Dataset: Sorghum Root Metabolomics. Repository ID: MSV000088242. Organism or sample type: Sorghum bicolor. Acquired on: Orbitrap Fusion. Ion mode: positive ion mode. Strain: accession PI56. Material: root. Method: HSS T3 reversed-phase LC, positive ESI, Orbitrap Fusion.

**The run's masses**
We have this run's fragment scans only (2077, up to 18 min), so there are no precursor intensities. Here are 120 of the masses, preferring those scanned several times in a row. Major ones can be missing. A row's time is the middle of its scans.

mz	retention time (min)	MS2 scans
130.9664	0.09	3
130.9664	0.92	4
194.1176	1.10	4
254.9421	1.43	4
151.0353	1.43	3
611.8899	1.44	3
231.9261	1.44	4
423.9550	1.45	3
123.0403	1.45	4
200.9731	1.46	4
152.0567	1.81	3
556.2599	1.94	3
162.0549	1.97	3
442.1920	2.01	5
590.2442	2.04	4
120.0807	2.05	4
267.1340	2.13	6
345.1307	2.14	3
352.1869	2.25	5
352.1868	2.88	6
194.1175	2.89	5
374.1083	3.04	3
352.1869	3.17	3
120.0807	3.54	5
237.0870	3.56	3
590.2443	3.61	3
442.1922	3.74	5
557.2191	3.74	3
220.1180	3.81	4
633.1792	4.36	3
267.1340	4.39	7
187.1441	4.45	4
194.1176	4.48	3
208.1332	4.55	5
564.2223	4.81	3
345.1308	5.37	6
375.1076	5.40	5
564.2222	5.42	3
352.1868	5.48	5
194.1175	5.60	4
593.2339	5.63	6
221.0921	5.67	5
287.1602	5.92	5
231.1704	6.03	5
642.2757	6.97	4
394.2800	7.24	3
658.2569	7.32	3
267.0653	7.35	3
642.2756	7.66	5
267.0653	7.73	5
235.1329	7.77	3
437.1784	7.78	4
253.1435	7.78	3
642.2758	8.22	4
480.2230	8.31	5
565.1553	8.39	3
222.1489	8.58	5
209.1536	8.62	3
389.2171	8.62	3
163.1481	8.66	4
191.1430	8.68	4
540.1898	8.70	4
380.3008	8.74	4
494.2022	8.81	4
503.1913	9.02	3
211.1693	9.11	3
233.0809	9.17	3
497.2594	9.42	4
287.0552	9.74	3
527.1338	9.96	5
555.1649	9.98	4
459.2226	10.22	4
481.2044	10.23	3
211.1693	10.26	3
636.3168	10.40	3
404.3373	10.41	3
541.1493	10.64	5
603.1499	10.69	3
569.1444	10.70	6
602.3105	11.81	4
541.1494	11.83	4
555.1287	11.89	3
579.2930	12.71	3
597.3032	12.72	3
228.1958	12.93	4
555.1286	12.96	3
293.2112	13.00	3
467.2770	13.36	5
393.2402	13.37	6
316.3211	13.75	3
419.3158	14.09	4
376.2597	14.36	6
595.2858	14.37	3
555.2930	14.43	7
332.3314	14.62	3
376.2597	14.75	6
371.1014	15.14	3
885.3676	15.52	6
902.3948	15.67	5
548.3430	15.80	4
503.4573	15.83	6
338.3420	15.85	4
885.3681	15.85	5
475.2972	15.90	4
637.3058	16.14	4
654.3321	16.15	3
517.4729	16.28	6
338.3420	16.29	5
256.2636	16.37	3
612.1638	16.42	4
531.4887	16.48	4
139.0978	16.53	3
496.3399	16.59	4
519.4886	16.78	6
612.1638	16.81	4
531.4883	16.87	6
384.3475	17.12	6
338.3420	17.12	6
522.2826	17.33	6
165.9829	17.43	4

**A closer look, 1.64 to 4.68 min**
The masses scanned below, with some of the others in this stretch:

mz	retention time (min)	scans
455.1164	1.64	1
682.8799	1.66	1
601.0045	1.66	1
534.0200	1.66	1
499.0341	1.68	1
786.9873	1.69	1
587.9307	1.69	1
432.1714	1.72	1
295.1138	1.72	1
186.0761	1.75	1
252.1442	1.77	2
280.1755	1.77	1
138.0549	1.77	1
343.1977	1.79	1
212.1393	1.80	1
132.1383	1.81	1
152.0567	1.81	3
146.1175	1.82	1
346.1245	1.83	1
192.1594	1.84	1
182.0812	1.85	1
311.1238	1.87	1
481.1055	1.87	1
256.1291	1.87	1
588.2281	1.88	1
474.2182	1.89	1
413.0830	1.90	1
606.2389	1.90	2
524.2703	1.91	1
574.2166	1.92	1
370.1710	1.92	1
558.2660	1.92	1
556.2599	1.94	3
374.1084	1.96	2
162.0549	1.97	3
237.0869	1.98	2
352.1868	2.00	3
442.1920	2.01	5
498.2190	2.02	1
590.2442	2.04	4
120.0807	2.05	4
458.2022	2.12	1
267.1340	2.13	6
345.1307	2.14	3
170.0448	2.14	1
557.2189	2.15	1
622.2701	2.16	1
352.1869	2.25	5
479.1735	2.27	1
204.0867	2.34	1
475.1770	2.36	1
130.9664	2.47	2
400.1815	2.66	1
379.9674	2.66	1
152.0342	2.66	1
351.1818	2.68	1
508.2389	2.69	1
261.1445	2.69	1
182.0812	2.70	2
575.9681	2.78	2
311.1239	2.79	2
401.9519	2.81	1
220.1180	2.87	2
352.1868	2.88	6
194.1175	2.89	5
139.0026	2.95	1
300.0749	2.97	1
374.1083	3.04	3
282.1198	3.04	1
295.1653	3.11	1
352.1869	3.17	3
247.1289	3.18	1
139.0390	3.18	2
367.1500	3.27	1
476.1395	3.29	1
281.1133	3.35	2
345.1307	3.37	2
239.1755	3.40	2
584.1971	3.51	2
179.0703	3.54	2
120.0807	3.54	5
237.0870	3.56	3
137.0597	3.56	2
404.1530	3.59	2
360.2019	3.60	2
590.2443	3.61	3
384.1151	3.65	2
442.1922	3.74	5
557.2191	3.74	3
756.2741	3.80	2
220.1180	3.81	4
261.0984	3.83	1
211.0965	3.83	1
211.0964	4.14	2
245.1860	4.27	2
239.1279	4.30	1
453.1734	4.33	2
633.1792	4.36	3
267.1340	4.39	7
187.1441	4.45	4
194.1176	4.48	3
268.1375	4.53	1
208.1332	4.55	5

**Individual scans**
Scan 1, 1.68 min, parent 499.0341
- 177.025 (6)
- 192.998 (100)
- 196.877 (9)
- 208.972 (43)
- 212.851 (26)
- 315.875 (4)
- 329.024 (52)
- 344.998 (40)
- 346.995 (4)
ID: No annotation.

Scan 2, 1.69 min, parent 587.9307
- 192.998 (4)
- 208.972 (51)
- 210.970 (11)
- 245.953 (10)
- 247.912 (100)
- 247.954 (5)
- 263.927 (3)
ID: Likely inorganic or metal-containing ion.

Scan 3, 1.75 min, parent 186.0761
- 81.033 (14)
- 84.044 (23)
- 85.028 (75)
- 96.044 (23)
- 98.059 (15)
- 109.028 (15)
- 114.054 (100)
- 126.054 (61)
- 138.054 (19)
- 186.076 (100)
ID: Composition C8H12NO4+; not identified further.

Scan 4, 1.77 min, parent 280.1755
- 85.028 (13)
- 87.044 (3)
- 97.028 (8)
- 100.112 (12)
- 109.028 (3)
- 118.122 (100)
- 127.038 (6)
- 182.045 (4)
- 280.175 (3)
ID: Peaks explained: 118.122 C6H16NO+, 100.112 C6H14N+, 97.028 C5H5O2+, 85.028 C4H5O2+. Composition C12H26NO6+; not identified further.

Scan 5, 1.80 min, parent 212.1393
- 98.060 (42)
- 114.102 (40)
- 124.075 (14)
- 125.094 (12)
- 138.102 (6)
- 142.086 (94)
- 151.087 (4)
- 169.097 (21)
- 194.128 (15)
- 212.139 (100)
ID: Composition C10H18N3O2+; not identified further.

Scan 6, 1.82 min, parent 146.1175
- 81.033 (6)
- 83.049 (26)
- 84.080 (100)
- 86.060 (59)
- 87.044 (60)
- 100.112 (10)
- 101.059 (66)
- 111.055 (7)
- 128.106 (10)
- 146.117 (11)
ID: Fragment formulas: 128.106 C7H14NO+, 101.059 C5H9O2+, 87.044 C4H7O2+, 86.060 C4H8NO+, 84.080 C5H10N+, 83.049 C5H7O+. Composition C7H16NO2+; not identified further.

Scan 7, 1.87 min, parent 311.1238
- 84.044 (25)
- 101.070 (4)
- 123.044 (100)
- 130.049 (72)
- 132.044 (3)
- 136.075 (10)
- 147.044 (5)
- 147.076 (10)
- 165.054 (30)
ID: Assigned product ions: 165.054 C9H9O3+, 130.049 C5H8NO3+, 123.044 C7H7O2+. Likely formula C14H18N2O6 ([M+H]+, ion C14H19N2O6+). Class: Phenylpropanoic acids.
Chance of each structure for C14H18N2O6 [M+H]+: NC(CCC(=O)NC(CC(=O)O)c1ccc(O)cc1)C(=O)O (in silico) (0.14); none of these (0.86)

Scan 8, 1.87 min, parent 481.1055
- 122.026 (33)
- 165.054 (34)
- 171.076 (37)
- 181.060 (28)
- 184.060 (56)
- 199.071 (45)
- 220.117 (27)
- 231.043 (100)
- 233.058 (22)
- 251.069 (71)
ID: Likely formula C16H24N4O9S2 ([M+H]+, ion C16H25N4O9S2+).

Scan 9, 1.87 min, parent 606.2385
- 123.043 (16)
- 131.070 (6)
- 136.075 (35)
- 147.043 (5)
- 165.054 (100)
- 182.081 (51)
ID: Assigned ions: 182.081 C9H12NO3+, 165.054 C9H9O3+, 136.075 C8H10NO+, 123.043 C7H7O2+. Ion formula probably C26H40NO15+.

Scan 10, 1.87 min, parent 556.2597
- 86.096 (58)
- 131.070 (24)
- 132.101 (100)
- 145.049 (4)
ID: Fragments: 132.101 C6H14NO2+, 86.096 C5H12N+. Ion formula probably C23H42NO14+.

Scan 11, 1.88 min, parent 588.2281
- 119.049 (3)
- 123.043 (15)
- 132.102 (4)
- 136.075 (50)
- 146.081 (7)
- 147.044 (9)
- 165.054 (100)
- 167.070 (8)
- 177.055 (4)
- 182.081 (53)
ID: Ion formula probably C26H38NO14+. Another ion of the same compound would help confirm this.

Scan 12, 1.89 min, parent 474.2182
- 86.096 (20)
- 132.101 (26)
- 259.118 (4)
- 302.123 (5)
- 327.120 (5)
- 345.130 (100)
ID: Ion formula probably C18H36NO13+. Another ion of the same compound would help confirm this.

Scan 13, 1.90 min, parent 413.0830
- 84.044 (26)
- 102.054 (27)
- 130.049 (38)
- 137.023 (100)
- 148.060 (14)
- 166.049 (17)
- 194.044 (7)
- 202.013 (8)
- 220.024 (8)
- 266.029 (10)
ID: By mass alone: 148.060 C5H10NO4+, 130.049 C5H8NO3+, 102.054 C4H8NO2+, 84.044 C4H6NO+. Commonly read as 84.044 (glutamate or glutamine fragment), though other structures fit.

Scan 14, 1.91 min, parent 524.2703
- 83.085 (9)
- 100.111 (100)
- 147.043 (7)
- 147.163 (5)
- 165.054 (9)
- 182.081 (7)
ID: By mass alone: 100.111 C6H14N+, 83.085 C6H11+.

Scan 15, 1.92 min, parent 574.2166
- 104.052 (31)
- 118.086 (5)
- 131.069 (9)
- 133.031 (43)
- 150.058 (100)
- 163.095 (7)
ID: By mass alone: 131.069 C6H11O3+. Ranked ion formulas (unconfirmed): C22H40NO14S+ 0.12.

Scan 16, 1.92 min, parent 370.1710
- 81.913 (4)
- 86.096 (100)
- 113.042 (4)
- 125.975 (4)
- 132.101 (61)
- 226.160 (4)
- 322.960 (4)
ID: By mass alone: 132.101 C6H14NO2+, 86.096 C5H12N+. Commonly read as 86.096 (leucine or isoleucine immonium), though other structures fit. Ranked ion formulas (unconfirmed): C14H28NO10+ 0.43.

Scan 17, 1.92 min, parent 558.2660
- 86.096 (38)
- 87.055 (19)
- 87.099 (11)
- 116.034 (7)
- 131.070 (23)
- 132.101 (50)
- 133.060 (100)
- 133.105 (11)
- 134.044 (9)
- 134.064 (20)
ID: By mass alone: 132.101 C6H14NO2+, 131.070 C6H11O3+, 116.034 C4H6NO3+, 87.055 C3H7N2O+, 86.096 C5H12N+. Commonly read as 86.096 (leucine or isoleucine immonium), though other structures fit. Ranked ion formulas (unconfirmed): C25H40N3O11+ 0.15.

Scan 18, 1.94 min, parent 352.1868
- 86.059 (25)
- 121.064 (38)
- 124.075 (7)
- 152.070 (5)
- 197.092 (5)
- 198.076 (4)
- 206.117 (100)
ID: Likely formula C17H25N3O5 ([M+H]+, ion C17H26N3O5+).
Chance of each structure for C17H25N3O5 [M+H]+: NC(CCC(=O)NCCCC(=O)NCCc1ccc(O)cc1)C(=O)O (in silico) (0.22); none of these (0.78)

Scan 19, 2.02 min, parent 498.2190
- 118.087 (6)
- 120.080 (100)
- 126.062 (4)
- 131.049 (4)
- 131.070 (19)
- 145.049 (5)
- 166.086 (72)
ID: By mass alone: 166.086 C9H12NO2+, 131.070 C6H11O3+, 120.080 C8H10N+. Commonly read as 120.080 (phenylalanine immonium), though other structures fit. Ranked ion formulas (unconfirmed): C20H36NO13+ 0.37.

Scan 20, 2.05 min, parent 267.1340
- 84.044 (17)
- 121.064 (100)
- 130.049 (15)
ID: Tentatively gamma-glutamyltyramine, NC(CCC(=O)NCCc1ccc(O)cc1)C(=O)O or a related isomer (C13H18N2O4, [M+H]+).
Chance of each structure for C13H18N2O4 [M+H]+: gamma-glutamyltyramine, NC(CCC(=O)NCCc1ccc(O)cc1)C(=O)O (0.49); NC(=O)CCC(NCCc1ccc(O)cc1)C(=O)O (0.03); none of these (0.48)

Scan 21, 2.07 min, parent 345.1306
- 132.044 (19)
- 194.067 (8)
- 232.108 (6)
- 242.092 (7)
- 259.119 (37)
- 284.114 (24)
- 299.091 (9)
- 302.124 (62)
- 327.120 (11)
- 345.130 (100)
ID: Likely calcium adduct ion: CaC11H26N2O6Na+.

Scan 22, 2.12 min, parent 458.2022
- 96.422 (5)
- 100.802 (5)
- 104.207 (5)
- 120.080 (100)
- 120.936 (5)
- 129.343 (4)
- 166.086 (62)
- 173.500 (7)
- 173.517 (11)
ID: Ion formula probably C21H32NO10+.

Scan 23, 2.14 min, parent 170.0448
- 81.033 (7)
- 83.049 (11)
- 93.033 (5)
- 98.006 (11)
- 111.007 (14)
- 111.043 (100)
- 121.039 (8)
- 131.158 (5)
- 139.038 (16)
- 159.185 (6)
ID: Fragment formulas: 111.043 C6H7O2+, 111.007 C5H3O3+. Composition C7H8NO4+; not identified further.

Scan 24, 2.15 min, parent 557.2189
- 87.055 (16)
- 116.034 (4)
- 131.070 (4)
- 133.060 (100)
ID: By mass alone: 87.055 C3H7N2O+. Ranked ion formulas (unconfirmed): C21H37N2O15+ 0.77. The first would be C21H36N2O15 as [M+H]+.

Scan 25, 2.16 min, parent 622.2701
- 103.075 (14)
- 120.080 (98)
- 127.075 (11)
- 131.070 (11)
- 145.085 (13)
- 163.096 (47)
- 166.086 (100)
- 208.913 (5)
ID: By mass alone: 166.086 C9H12NO2+, 163.096 C7H15O4+, 145.085 C7H13O3+, 120.080 C8H10N+, 103.075 C5H11O2+. Commonly read as 120.080 (phenylalanine immonium), though other structures fit. Ranked ion formulas (unconfirmed): C27H44NO15+ 0.83. The first would be C27H40O15 as [M+NH4]+.

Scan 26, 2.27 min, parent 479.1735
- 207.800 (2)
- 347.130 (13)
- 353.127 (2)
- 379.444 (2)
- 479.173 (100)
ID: Precursor loses C5H8O4 to 347.130. Ion formula probably C18H32NaO13+.

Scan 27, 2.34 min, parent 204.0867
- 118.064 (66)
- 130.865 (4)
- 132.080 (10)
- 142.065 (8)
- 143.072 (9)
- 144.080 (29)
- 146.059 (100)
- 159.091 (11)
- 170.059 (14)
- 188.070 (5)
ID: Ion formula probably C8H14NO5+. The call may need more than this one scan. Some main peaks are unassigned, so the spectrum may be mixed.

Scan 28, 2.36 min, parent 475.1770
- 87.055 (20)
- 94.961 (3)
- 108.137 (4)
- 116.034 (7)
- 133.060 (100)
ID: Ion formula probably C20H24N7O7+. The selected precursor is its M+1 isotope peak.

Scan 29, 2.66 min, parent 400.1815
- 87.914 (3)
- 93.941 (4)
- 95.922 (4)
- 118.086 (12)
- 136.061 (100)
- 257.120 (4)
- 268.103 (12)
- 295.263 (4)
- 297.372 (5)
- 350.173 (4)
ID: By mass alone: 136.061 C5H6N5+, 118.086 C5H12NO2+. Commonly read as 136.061 (protonated adenine), though other structures fit.

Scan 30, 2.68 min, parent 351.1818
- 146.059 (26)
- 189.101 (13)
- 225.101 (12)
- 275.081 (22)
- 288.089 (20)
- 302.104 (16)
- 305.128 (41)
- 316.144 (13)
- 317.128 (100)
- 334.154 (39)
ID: Precursor loses NH3 to 334.154. Ion formula probably C20H23N4O2+. Some main peaks are unassigned, so the spectrum may be mixed.

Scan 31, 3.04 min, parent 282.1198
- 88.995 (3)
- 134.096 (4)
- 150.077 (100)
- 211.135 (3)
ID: Fragment formulas: 150.077 C6H8N5+, 134.096 C9H12N+. Composition C11H16N5O4+; not identified further.

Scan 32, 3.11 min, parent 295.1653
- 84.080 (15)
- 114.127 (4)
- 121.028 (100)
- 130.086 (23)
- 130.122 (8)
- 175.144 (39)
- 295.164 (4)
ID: Likely formula C15H22N2O4 ([M+H]+, ion C15H23N2O4+).

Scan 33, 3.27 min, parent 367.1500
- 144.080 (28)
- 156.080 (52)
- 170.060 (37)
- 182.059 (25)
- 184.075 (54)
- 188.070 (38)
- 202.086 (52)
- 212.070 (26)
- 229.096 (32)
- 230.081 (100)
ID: By mass alone: 156.080 C11H10N+, 144.080 C10H10N+. Ranked ion formulas (unconfirmed): C17H23N2O7+ 0.66. The first would be C17H22N2O7 as [M+H]+.

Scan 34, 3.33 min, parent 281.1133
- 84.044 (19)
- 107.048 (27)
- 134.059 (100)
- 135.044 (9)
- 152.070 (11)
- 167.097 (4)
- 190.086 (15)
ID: Likely formula C13H16N2O5 ([M+H]+, ion C13H17N2O5+). Class: Carboxylic acids and derivatives.
Chance of each structure for C13H16N2O5 [M+H]+: NC(CCC(=O)NCc1ccc(C(=O)O)cc1)C(=O)O (0.20); NC(CCC(=O)NCC(=O)c1ccc(O)cc1)C(=O)O (in silico) (0.13); 2-[[4-(aminomethyl)benzoyl]amino]pentanedioic acid, NCc1ccc(C(=O)NC(CCC(=O)O)C(=O)O)cc1 (0.04); none of these (0.63)

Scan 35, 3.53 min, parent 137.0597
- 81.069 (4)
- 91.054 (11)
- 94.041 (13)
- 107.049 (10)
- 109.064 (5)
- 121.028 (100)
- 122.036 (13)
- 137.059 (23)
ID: Composition C8H9O2+; not identified further.

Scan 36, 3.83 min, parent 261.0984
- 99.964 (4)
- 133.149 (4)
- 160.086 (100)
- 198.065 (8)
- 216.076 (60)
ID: Peaks explained: 216.076 C11H10N3O2+, 198.065 C11H8N3O+, 160.086 C9H10N3+. Likely formula C12H12N4O3 ([M+H]+, ion C12H13N4O3+).

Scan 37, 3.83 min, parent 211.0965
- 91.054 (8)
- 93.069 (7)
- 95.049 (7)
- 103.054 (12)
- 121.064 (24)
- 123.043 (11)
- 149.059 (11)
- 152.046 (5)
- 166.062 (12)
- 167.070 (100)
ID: Composition C11H15O4+; not identified further.

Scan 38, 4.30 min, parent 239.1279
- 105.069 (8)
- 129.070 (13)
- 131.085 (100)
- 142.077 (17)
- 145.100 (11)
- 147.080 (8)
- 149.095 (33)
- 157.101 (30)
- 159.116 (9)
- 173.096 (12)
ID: Composition C13H19O4+; not identified further.

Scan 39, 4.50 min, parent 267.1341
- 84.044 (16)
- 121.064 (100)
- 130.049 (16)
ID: Fragment formulas: 130.049 C5H8NO3+, 121.064 C8H9O+, 84.044 C4H6NO+. Likely formula C13H18N2O4 ([M+H]+, ion C13H19N2O4+).
Chance of each structure for C13H18N2O4 [M+H]+: gamma-glutamyltyramine, NC(CCC(=O)NCCc1ccc(O)cc1)C(=O)O (0.57); none of these (0.43)

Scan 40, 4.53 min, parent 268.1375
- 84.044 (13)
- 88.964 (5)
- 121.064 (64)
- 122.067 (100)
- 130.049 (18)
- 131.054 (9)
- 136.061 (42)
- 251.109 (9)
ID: [M+H]+ of C13H18N2O4; best candidate, uncertain: gamma-glutamyltyramine, NC(CCC(=O)NCCc1ccc(O)cc1)C(=O)O. The selected precursor is its M+1 isotope peak.

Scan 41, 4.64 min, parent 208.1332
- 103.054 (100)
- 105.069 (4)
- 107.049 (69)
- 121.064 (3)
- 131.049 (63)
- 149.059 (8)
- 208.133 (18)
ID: Composition C12H18NO2+; not identified further.

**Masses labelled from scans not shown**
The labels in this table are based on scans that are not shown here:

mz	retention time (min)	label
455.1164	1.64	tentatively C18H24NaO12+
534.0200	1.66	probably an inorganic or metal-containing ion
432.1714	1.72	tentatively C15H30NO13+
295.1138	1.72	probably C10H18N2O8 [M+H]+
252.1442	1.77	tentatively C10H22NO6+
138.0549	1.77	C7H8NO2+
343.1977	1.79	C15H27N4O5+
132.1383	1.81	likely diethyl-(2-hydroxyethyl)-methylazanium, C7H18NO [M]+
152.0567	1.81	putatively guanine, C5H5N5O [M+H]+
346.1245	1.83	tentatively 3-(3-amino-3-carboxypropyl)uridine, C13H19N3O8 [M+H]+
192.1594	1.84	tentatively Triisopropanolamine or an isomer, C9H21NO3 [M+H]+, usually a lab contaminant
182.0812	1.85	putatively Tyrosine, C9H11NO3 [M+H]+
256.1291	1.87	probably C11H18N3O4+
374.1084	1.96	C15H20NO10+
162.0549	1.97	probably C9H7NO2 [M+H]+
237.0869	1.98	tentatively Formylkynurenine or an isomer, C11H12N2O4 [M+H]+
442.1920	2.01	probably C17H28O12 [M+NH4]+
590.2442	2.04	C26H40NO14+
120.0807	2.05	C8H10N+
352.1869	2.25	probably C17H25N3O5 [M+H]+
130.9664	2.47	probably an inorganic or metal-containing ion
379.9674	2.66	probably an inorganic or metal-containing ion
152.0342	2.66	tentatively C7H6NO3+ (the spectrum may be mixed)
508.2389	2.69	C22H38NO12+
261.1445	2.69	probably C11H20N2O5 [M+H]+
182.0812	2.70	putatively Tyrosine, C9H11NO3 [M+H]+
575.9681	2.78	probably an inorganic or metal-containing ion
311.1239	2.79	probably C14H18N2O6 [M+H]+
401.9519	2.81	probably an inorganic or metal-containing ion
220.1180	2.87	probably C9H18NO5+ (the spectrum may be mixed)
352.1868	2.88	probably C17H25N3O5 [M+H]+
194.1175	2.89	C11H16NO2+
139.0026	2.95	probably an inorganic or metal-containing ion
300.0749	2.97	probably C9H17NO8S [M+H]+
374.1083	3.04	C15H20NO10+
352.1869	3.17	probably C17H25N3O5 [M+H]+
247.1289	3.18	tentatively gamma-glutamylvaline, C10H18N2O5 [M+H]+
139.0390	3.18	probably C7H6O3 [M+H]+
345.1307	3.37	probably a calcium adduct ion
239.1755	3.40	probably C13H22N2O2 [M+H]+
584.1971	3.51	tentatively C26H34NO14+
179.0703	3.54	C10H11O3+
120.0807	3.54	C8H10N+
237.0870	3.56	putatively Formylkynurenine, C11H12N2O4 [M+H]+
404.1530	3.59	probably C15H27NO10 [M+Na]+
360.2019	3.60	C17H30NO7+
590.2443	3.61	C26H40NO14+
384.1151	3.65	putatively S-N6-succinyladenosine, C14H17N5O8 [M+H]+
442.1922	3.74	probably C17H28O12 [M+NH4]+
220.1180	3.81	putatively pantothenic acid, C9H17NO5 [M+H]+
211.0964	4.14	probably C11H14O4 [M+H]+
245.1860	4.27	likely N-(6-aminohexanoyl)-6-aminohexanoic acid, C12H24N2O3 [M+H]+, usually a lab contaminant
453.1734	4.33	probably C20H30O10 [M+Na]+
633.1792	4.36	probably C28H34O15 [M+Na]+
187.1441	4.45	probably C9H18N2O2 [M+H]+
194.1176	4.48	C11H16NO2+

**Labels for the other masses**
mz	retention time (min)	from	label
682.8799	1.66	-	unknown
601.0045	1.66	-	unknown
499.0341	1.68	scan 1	unknown
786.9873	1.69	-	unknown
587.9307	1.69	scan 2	probably an inorganic or metal-containing ion
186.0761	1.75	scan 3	C8H12NO4+
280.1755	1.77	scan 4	C12H26NO6+
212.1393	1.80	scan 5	C10H18N3O2+
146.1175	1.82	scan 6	C7H16NO2+
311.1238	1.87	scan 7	probably C14H18N2O6 [M+H]+
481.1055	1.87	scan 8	probably C16H24N4O9S2 [M+H]+
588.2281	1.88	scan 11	tentatively C26H38NO14+
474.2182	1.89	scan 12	tentatively C18H36NO13+
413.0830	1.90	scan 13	unknown
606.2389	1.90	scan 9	tentatively C26H40NO15+
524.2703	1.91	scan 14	unknown
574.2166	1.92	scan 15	unknown
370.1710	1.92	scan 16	unknown
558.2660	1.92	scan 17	unknown
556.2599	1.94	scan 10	tentatively C23H42NO14+
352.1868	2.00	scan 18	probably C17H25N3O5 [M+H]+
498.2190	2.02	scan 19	unknown
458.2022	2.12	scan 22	tentatively C21H32NO10+
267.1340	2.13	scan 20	tentatively gamma-glutamyltyramine or an isomer, C13H18N2O4 [M+H]+
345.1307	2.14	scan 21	probably a calcium adduct ion
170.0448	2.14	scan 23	C7H8NO4+
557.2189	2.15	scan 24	unknown
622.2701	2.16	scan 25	unknown
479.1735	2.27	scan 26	tentatively C18H32NaO13+
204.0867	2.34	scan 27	tentatively C8H14NO5+ (the spectrum may be mixed)
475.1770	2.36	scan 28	perhaps an isotope peak of C20H24N7O7+
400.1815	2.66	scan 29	unknown
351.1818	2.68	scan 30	tentatively C20H23N4O2+ (the spectrum may be mixed)
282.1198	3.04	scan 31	C11H16N5O4+
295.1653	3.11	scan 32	probably C15H22N2O4 [M+H]+
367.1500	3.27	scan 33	unknown
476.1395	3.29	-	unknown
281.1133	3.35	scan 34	probably C13H16N2O5 [M+H]+
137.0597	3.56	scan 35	C8H9O2+
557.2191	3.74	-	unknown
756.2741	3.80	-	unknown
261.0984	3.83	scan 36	probably C12H12N4O3 [M+H]+
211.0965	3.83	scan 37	C11H15O4+
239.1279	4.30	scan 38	C13H19O4+
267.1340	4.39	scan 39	probably C13H18N2O4 [M+H]+
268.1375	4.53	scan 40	perhaps an isotope peak of C13H19N2O4+
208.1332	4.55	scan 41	C12H18NO2+